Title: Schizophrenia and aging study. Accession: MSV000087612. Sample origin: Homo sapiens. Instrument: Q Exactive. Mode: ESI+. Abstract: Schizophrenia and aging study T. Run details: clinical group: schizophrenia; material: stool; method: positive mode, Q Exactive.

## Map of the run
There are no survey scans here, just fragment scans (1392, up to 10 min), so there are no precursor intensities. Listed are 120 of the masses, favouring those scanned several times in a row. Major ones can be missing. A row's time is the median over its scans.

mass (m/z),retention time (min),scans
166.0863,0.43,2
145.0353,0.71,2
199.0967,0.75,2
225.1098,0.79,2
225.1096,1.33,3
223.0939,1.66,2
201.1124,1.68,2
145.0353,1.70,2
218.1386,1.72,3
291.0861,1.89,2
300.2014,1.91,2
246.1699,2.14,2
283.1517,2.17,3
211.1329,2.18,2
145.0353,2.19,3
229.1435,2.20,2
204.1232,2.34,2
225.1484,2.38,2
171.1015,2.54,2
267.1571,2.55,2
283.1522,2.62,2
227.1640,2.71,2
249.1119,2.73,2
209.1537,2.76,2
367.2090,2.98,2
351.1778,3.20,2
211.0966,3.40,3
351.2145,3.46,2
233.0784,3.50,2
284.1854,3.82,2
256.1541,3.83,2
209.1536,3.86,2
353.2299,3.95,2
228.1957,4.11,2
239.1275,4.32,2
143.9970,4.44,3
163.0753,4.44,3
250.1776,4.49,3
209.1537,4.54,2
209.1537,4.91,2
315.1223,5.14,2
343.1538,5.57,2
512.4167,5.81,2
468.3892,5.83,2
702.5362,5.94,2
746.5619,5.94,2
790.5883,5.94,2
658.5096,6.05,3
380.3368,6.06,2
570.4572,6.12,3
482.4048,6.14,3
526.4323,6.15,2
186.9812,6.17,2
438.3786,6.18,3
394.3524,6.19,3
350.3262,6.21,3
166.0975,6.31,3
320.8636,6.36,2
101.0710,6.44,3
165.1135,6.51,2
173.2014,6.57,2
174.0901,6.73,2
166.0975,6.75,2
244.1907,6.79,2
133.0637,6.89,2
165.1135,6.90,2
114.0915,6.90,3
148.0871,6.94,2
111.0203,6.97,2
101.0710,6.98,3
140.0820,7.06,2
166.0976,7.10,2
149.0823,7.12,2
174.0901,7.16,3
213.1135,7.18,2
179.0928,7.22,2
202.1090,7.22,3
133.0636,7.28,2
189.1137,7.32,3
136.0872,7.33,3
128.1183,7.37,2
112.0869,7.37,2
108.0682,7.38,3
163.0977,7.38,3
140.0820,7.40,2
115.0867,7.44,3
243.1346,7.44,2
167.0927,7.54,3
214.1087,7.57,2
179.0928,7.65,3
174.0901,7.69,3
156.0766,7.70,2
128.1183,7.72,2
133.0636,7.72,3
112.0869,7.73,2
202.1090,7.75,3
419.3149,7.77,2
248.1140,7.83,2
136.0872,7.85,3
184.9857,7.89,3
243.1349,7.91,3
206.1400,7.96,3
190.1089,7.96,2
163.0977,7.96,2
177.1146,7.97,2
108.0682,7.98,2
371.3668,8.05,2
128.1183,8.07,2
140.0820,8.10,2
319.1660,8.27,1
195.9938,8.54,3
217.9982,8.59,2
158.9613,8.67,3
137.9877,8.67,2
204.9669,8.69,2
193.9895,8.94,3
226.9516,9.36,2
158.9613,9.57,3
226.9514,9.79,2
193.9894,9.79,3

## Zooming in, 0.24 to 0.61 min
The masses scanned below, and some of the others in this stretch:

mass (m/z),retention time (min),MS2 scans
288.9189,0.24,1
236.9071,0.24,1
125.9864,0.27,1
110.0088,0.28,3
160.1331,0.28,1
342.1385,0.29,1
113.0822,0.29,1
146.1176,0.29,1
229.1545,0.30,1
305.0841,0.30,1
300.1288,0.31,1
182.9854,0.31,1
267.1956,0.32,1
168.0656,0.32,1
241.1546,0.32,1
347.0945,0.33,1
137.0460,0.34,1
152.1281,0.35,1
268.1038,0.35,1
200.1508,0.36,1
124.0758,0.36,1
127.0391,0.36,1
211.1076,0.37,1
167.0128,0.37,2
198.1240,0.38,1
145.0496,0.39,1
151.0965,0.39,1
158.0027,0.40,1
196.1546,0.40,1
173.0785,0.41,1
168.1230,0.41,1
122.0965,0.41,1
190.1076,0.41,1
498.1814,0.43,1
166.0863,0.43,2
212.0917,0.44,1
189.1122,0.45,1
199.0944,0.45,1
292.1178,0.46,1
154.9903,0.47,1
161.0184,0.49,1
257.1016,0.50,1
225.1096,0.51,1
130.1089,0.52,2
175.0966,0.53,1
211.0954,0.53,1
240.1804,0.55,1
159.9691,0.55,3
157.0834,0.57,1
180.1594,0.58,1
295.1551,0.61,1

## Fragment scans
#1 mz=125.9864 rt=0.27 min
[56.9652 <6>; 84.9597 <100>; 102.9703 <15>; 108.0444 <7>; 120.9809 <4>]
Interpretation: Likely calcium adduct ion: CaC3H4NO2+. (p = 0.65)

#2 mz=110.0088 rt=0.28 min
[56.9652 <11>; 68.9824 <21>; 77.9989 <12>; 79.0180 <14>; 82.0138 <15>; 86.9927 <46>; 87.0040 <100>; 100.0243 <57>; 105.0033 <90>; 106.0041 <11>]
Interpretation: Likely magnesium adduct ion: MgC3H4NO2+. (p = 0.94)

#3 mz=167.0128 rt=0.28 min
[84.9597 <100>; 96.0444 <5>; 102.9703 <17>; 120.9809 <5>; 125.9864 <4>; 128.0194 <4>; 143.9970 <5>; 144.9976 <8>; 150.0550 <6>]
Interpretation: Likely inorganic or metal-containing ion. (p = 0.80)

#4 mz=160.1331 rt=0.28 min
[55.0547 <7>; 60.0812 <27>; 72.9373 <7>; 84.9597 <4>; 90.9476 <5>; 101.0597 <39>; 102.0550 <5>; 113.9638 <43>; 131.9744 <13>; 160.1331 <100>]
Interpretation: Composition C8H18NO2+; not identified further. A better scan would help confirm this. (p = 0.97).
Peak assignments: m/z 55.0547 C4H7+ | m/z 60.0812 C3H10N+ | m/z 101.0597 C5H9O2+ (loss of C3H9N) | m/z 102.0550 C4H8NO2+ (loss of C4H10) | m/z 160.1331 C8H18NO2+ precursor

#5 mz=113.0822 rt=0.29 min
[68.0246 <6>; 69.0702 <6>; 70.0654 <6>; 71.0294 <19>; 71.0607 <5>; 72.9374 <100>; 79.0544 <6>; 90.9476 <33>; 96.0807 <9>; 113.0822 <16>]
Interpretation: Ion C4H9N4+, likely [M+H]+ of C4H8N4; structure open. Some main peaks are unassigned, so the spectrum may be mixed.

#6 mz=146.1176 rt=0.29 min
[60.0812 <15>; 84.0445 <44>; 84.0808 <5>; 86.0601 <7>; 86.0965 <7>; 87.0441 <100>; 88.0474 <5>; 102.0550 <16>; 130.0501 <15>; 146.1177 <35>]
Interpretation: Composition C7H16NO2+; not identified further. (p = 1.00).
Peak assignments: m/z 60.0812 C3H10N+ (loss of C4H6O2) | m/z 84.0445 C4H6NO+ | m/z 84.0808 C5H10N+ (loss of C2H6O2) | m/z 86.0601 C4H8NO+ (loss of C3H8O) | m/z 86.0965 C5H12N+ (loss of C2H4O2) | m/z 87.0441 C4H7O2+ (loss of C3H9N) | m/z 102.0550 C4H8NO2+ (loss of C3H8) | m/z 146.1177 C7H16NO2+ precursor

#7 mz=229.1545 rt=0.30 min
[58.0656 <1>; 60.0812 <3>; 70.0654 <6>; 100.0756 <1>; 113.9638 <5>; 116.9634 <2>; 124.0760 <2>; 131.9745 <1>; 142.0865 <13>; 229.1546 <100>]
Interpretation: Tentatively Tmap, CC(C(=O)N1CCCC1C(=O)[O-])[N+](C)(C)C (C11H21N2O3, [M]+). (p = 0.68).
Peak assignments: m/z 58.0656 C3H8N+ | m/z 60.0812 C3H10N+ | m/z 70.0654 C4H8N+ | m/z 100.0756 C5H10NO+ | m/z 124.0760 C7H10NO+ | m/z 142.0865 C7H12NO2+ (loss of C4H9NO) | m/z 229.1546 C11H21N2O3+ precursor
Ranked candidates for C11H20N2O3 [M]+: Tmap, CC(C(=O)N1CCCC1C(=O)[O-])[N+](C)(C)C (68%) | other (32%)

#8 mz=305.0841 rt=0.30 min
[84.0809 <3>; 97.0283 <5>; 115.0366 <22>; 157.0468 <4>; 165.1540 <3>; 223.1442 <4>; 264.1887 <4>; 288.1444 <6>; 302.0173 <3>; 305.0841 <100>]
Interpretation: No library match. No formula scored well. By mass alone: 97.0283 C5H5O2+, 84.0809 C5H10N+.

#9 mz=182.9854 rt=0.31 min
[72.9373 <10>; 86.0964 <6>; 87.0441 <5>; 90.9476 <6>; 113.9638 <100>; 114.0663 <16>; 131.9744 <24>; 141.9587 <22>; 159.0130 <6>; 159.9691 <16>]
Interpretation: Likely inorganic or metal-containing ion. (p = 0.80)

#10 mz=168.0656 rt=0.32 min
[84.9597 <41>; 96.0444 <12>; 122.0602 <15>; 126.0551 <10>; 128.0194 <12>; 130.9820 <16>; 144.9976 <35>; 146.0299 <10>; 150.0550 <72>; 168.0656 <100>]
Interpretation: Ion C8H10NO3+, likely [M+H]+ of C8H9NO3; structure open.

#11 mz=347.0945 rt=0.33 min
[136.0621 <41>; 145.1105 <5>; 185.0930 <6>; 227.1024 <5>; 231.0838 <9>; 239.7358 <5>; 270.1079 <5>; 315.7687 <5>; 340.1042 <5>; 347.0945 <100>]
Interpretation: Tentative composition C12H20NaO10+. A better scan would help confirm this.

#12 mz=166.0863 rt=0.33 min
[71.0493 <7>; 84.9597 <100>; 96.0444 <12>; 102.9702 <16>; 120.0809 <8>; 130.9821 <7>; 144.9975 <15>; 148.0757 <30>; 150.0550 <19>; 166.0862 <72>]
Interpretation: Composition C9H12NO2+; not identified further.

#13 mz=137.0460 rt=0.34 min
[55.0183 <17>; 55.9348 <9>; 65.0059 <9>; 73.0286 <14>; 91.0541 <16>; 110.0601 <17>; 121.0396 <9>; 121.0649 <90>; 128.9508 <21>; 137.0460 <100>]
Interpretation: Composition C5H5N4O+; not identified further. A better scan would help confirm this. Some main peaks are unassigned, so the spectrum may be mixed.

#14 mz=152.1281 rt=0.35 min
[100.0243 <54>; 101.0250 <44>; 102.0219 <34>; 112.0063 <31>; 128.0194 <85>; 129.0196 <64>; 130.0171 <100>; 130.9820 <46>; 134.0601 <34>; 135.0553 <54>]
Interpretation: Tentative composition C6H18NO3+. The call may need more than this one scan. Some main peaks are unassigned, so the spectrum may be mixed.

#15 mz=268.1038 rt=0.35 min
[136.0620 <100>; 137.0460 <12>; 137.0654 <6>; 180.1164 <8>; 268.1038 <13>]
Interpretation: C10H13N5O4, seen as [M+H]+; assigned to Adenosine, Nc1ncnc2c1ncn2C1OC(CO)C(O)C1O. (p = 0.92).
Peak assignments: m/z 136.0620 C5H6N5+ protonated adenine | m/z 137.0460 C5H5N4O+ | m/z 268.1038 C10H14N5O4+ precursor
Ranked candidates for C10H13N5O4 [M+H]+: Adenosine, Nc1ncnc2c1ncn2C1OC(CO)C(O)C1O (92%) | other (8%)

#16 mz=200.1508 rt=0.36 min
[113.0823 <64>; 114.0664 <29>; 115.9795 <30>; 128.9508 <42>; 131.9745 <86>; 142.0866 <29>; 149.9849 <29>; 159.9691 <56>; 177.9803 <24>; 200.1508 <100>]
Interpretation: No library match. No formula scored well. By mass alone: 142.0866 C7H12NO2+, 114.0664 C4H8N3O+, 113.0823 C4H9N4+.

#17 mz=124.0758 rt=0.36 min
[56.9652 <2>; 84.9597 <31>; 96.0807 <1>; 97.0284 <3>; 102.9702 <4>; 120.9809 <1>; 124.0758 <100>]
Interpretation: Composition C7H10NO+; not identified further. A better scan would help confirm this.

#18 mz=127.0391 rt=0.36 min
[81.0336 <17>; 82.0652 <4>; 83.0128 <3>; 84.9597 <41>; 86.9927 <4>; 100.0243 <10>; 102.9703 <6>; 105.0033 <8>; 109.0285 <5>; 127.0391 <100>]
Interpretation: Tentative composition C6H7O3+.

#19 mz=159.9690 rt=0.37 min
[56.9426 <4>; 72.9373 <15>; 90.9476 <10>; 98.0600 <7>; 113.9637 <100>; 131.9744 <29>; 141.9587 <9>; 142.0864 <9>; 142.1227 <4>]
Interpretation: Likely inorganic or metal-containing ion. (p = 0.80)

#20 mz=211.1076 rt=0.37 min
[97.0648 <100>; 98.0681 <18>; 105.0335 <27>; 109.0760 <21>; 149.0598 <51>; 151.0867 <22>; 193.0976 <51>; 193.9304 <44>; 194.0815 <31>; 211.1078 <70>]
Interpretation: Composition C10H15N2O3+; not identified further. (p = 0.99).
Peak assignments: m/z 97.0648 C6H9O+ | m/z 105.0335 C7H5O+ | m/z 109.0760 C6H9N2+ | m/z 149.0598 C9H9O2+ (loss of CH6N2O) | m/z 151.0867 C8H11N2O+ (loss of C2H4O2) | m/z 193.0976 C10H13N2O2+ (loss of H2O) | m/z 194.0815 C10H12NO3+ (loss of NH3) | m/z 211.1078 C10H15N2O3+ precursor

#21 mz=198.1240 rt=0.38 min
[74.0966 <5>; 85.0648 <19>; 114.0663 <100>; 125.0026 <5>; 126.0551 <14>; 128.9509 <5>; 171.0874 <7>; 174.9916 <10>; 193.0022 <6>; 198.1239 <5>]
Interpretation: Tentative composition C9H16N3O2+. The call may need more than this one scan. (p = 0.74).
Peak assignments: m/z 74.0966 C4H12N+ | m/z 85.0648 C5H9O+ | m/z 114.0663 C4H8N3O+ (loss of C5H8O) | m/z 126.0551 C6H8NO2+ (loss of C3H8N2) | m/z 198.1239 C9H16N3O2+ precursor

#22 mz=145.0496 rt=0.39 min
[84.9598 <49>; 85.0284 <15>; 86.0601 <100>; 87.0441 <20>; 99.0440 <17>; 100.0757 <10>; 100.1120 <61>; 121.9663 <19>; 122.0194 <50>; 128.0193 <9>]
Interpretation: Composition C6H9O4+; not identified further. Some main peaks are unassigned, so the spectrum may be mixed.

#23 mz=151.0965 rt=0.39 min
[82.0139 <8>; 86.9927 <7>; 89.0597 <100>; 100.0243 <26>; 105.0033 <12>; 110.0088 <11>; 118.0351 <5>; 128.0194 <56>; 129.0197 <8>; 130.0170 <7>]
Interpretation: [M+H]+ of C6H14O4, probably Triethylene glycol, OCCOCCOCCO.

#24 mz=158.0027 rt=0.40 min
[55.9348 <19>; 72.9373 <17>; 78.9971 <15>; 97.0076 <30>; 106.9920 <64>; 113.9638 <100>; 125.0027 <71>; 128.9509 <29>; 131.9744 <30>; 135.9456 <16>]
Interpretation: Likely iron adduct ion: FeC5H10O2+. A better scan would help confirm this. (p = 0.95)

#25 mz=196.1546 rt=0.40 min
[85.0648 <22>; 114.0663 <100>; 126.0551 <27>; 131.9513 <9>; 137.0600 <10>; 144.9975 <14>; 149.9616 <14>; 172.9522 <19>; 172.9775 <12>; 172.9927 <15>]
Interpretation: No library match. No formula scored well.

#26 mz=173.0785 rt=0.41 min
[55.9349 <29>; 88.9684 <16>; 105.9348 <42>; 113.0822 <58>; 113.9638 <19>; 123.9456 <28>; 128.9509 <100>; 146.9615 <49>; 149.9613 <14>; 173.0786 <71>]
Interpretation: Elutes with scan 23, and together they fit one molecule, C6H14O4, as [M+H]+ there and [M+Na]+ here. From this scan alone: Likely inorganic or metal-containing ion. A better scan would help confirm this. (p = 0.78)

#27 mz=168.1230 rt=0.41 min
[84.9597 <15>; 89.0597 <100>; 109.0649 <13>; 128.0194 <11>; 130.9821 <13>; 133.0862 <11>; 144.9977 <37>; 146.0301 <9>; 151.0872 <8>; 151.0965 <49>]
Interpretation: Appears at about the same time as scan 23, and the two masses fit one molecule, C6H14O4, as [M+H]+ there and [M+NH4]+ here. Tentatively Triethylene glycol, OCCOCCOCCO (C6H14O4, [M+NH4]+). (p = 0.69).
Peak assignments: m/z 89.0597 C4H9O2+ | m/z 133.0862 C6H13O3+ (loss of H2O + NH3) | m/z 151.0965 C6H15O4+ (loss of NH3)
Ranked candidates for C6H14O4 [M+NH4]+: Triethylene glycol, OCCOCCOCCO (69%) | other (31%)

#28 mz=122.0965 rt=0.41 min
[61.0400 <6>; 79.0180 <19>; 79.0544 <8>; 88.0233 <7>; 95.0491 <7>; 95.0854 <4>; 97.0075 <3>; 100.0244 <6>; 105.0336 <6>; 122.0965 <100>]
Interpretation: Composition C8H12N+; not identified further. A better scan would help confirm this.

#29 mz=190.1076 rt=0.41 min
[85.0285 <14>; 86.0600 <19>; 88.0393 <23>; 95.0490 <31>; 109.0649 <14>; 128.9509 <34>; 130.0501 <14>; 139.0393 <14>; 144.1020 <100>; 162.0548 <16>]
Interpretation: Composition C8H16NO4+; not identified further. (p = 0.98).
Peak assignments: m/z 85.0285 C4H5O2+ | m/z 86.0600 C4H8NO+ | m/z 88.0393 C3H6NO2+ | m/z 95.0490 C6H7O+ | m/z 109.0649 C7H9O+ | m/z 130.0501 C5H8NO3+ (loss of C3H8O) | m/z 144.1020 C7H14NO2+ (loss of CH2O2)

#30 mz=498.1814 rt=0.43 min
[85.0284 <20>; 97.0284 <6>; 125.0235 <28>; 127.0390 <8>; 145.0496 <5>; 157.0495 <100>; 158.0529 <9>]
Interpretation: Ion C19H32NO14+, likely [M+NH4]+ of C19H28O14; structure open. (p = 0.98).
Peak assignments: m/z 85.0284 C4H5O2+ | m/z 97.0284 C5H5O2+ | m/z 125.0235 C6H5O3+ | m/z 127.0390 C6H7O3+ | m/z 145.0496 C6H9O4+ | m/z 157.0495 C7H9O4+
Ranked candidates for C19H28O14 [M+NH4]+: COc1cc(OC2OC(COC3OC(CO)C(O)C(O)C3O)C(O)C(O)C2O)cc(O)c1O (in silico) (9%) | COc1c(O)cc(OC2OC(COC3OC(CO)C(O)C(O)C3O)C(O)C(O)C2O)cc1O (in silico) (4%) | other (87%)

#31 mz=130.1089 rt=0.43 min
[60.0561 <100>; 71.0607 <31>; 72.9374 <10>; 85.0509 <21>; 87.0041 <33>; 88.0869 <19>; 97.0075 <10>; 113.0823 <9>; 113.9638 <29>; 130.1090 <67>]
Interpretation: Ion C4H12N5+, likely [M+H]+ of C4H11N5; structure open. (p = 0.98).
Peak assignments: m/z 71.0607 C3H7N2+ (loss of CH5N3) | m/z 88.0869 C3H10N3+ (loss of CH2N2) | m/z 113.0823 C4H9N4+ (loss of NH3) | m/z 130.1090 C4H12N5+ precursor

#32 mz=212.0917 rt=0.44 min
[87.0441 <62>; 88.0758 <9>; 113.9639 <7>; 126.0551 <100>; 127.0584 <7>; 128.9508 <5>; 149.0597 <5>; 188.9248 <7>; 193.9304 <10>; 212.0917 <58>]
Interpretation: Ion C10H14NO4+, likely [M+H]+ of C10H13NO4; structure open. (p = 0.75). Class: Pyridines and derivatives.
Peak assignments: m/z 87.0441 C4H7O2+ | m/z 88.0758 C4H10NO+ | m/z 126.0551 C6H8NO2+ (loss of C4H6O2) | m/z 149.0597 C9H9O2+ (loss of CH5NO2) | m/z 212.0917 C10H14NO4+ precursor
Ranked candidates for C10H13NO4 [M+H]+: 4-(3-hydroxy-2-methyl-4-oxo-1-pyridinyl)butanoic acid, Cc1c(O)c(=O)ccn1CCCC(=O)O (18%) | 4-[5-hydroxy-2-(hydroxymethyl)pyridin-1-ium-1-yl]butanoate, O=C([O-])CCC[n+]1cc(O)ccc1CO (4%) | other (78%)

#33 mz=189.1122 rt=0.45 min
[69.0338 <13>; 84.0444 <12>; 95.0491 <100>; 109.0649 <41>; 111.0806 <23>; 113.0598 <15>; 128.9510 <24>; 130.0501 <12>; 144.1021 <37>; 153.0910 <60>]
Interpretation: Ion C9H17O4+, likely [M+H]+ of C9H16O4; structure open. (p = 0.74).
Peak assignments: m/z 69.0338 C4H5O+ | m/z 95.0491 C6H7O+ | m/z 109.0649 C7H9O+ | m/z 111.0806 C7H11O+ (loss of C2H6O3) | m/z 113.0598 C6H9O2+ (loss of C3H8O2) | m/z 153.0910 C9H13O2+ (loss of 2 H2O)

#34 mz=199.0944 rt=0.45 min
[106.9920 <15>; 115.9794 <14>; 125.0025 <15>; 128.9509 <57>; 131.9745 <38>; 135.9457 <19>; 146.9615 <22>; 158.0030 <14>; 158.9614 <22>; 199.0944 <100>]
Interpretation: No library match. No formula scored well.

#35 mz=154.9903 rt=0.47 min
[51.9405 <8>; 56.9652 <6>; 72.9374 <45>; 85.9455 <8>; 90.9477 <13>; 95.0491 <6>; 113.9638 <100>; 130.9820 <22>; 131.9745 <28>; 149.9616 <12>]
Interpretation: Likely inorganic or metal-containing ion. (p = 0.80)

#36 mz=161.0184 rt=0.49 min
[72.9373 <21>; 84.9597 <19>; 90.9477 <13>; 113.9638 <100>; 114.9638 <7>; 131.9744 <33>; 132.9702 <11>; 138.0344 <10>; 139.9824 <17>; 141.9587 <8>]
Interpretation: Likely inorganic or metal-containing ion. (p = 0.80)

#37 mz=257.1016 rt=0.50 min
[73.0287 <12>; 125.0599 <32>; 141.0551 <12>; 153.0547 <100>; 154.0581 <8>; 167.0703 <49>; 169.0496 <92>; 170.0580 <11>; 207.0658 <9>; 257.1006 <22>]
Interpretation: Tentative composition C12H17O6+. (p = 0.56).
Peak assignments: m/z 73.0287 C3H5O2+ | m/z 125.0599 C7H9O2+ | m/z 141.0551 C7H9O3+ | m/z 153.0547 C8H9O3+ | m/z 167.0703 C9H11O3+ (loss of C3H6O3) | m/z 169.0496 C8H9O4+ (loss of C4H8O2) | m/z 170.0580 C8H10O4+• | m/z 207.0658 C11H11O4+ | m/z 257.1006 C12H17O6+ precursor

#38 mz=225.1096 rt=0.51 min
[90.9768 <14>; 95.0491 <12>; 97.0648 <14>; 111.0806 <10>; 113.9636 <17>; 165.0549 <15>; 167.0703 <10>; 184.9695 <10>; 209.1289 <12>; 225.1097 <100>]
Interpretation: Composition C10H18NaO4+; not identified further. Another ion of the same compound would help confirm this.

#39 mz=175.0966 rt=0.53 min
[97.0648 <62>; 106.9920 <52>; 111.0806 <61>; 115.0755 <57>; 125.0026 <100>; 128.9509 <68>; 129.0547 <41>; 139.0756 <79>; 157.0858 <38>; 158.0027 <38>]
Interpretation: Ion C8H15O4+, likely [M+H]+ of C8H14O4; structure open. (p = 0.81).
Peak assignments: m/z 97.0648 C6H9O+ (loss of C2H6O3) | m/z 111.0806 C7H11O+ (loss of CH2O2 + H2O) | m/z 115.0755 C6H11O2+ (loss of C2H4O2) | m/z 129.0547 C6H9O3+ (loss of C2H6O) | m/z 139.0756 C8H11O2+ (loss of 2 H2O) | m/z 157.0858 C8H13O3+ (loss of H2O)

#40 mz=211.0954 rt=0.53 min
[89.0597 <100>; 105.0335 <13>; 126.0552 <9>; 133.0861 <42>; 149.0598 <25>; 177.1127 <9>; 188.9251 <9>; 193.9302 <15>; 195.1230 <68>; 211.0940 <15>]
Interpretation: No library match. No formula scored well. By mass alone: 133.0861 C6H13O3+, 89.0597 C4H9O2+. Often a marker: 133.0861 (polyethylene glycol unit), 89.0597 (polyethylene glycol unit); isomers are possible.

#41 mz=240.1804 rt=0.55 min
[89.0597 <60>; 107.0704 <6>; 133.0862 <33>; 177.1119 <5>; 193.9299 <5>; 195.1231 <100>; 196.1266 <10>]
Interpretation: [M+NH4]+ of C10H22O5, probably 3,6,9,12-Tetraoxatetradecan-1-ol, CCOCCOCCOCCOCCO. (p = 0.73).
Peak assignments: m/z 89.0597 C4H9O2+ | m/z 107.0704 C4H11O3+ (*OCCOCCO) | m/z 177.1119 C8H17O4+ | m/z 195.1231 C8H19O5+ (loss of C2H7N)
Ranked candidates for C10H22O5 [M+NH4]+: 3,6,9,12-Tetraoxatetradecan-1-ol, CCOCCOCCOCCOCCO (73%) | other (27%)

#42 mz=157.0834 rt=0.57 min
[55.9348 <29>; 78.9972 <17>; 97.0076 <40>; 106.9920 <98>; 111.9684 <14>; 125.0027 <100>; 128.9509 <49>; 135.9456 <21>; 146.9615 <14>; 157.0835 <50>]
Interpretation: Tentative composition C6H14NaO3+. Another ion of the same compound would help confirm this. Some main peaks are unassigned, so the spectrum may be mixed.

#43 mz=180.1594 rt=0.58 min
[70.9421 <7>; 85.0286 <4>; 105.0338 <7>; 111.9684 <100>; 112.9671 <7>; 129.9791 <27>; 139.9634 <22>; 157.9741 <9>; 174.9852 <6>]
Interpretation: Likely inorganic or metal-containing ion. (p = 0.80)

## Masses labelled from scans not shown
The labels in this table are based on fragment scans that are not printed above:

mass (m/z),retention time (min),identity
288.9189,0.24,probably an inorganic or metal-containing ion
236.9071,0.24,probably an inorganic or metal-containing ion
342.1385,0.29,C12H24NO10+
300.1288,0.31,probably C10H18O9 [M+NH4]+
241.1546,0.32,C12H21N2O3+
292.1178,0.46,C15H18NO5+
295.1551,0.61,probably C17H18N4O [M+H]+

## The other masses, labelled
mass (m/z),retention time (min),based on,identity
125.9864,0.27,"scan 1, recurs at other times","probably a calcium adduct ion (perhaps background, or a peak's tail)"
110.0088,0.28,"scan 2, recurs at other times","probably a magnesium adduct ion (perhaps background, or a peak's tail)"
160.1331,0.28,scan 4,probably C8H18NO2+
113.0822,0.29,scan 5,probably C4H8N4 [M+H]+ (the spectrum may be mixed)
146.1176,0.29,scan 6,C7H16NO2+
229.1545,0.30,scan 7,"tentatively Tmap, C11H21N2O3 [M]+"
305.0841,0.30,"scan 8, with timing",probably [M+Na]+ of the molecule that gives 300.1288 (C10H18O9)
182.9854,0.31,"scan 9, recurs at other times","probably an inorganic or metal-containing ion (perhaps background, or a peak's tail)"
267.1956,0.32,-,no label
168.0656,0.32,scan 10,probably C8H9NO3 [M+H]+
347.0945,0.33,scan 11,tentatively C12H20NaO10+
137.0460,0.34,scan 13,probably C5H5N4O+ (the spectrum may be mixed)
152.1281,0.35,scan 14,tentatively C6H18NO3+ (the spectrum may be mixed)
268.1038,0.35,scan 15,"Adenosine, C10H13N5O4 [M+H]+"
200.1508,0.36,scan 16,no label
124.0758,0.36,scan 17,probably C7H10NO+
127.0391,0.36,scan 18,tentatively C6H7O3+
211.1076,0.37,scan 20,C10H15N2O3+
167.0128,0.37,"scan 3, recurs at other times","probably an inorganic or metal-containing ion (perhaps background, or a peak's tail)"
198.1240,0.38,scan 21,tentatively C9H16N3O2+
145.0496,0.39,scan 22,probably C6H9O4+ (the spectrum may be mixed)
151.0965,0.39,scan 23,"likely Triethylene glycol, C6H14O4 [M+H]+, usually a lab contaminant"
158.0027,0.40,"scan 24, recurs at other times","probably an iron adduct ion (perhaps background, or a peak's tail)"
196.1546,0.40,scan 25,no label
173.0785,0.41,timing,"probably [M+Na]+ of the molecule that gives 151.0965 (likely Triethylene glycol), usually a lab contaminant"
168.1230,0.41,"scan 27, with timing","probably [M+NH4]+ of the molecule that gives 151.0965 (likely Triethylene glycol), usually a lab contaminant"
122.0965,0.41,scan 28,probably C8H12N+
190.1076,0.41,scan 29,C8H16NO4+
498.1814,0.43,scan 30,probably C19H28O14 [M+NH4]+
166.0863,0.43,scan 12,probably C9H12NO2+
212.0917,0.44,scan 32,probably C10H13NO4 [M+H]+
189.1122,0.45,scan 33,probably C9H16O4 [M+H]+
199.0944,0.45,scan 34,no label
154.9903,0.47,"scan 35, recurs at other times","probably an inorganic or metal-containing ion (perhaps background, or a peak's tail)"
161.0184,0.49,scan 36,probably an inorganic or metal-containing ion
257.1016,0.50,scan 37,tentatively C12H17O6+
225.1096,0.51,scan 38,probably C10H18NaO4+
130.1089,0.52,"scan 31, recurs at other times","probably C4H11N5 [M+H]+ (perhaps background, or a peak's tail)"
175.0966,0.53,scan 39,probably C8H14O4 [M+H]+
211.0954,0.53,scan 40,no label
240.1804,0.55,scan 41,"likely 3,6,9,12-Tetraoxatetradecan-1-ol, C10H22O5 [M+NH4]+, usually a lab contaminant"
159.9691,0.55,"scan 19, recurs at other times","probably an inorganic or metal-containing ion (perhaps background, or a peak's tail)"
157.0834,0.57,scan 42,tentatively C6H14NaO3+ (the spectrum may be mixed)
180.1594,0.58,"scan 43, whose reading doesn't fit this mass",no label

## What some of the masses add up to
- At 0.31 min, 2 masses probably come from one molecule, C10H18O9: 300.1288 [M+NH4]+ and 305.0841 [M+Na]+.
- At 0.39 min, 3 masses probably come from one molecule, likely Triethylene glycol (C6H14O4), usually a lab contaminant: 151.0965 [M+H]+, 173.0785 [M+Na]+ and 168.1230 [M+NH4]+.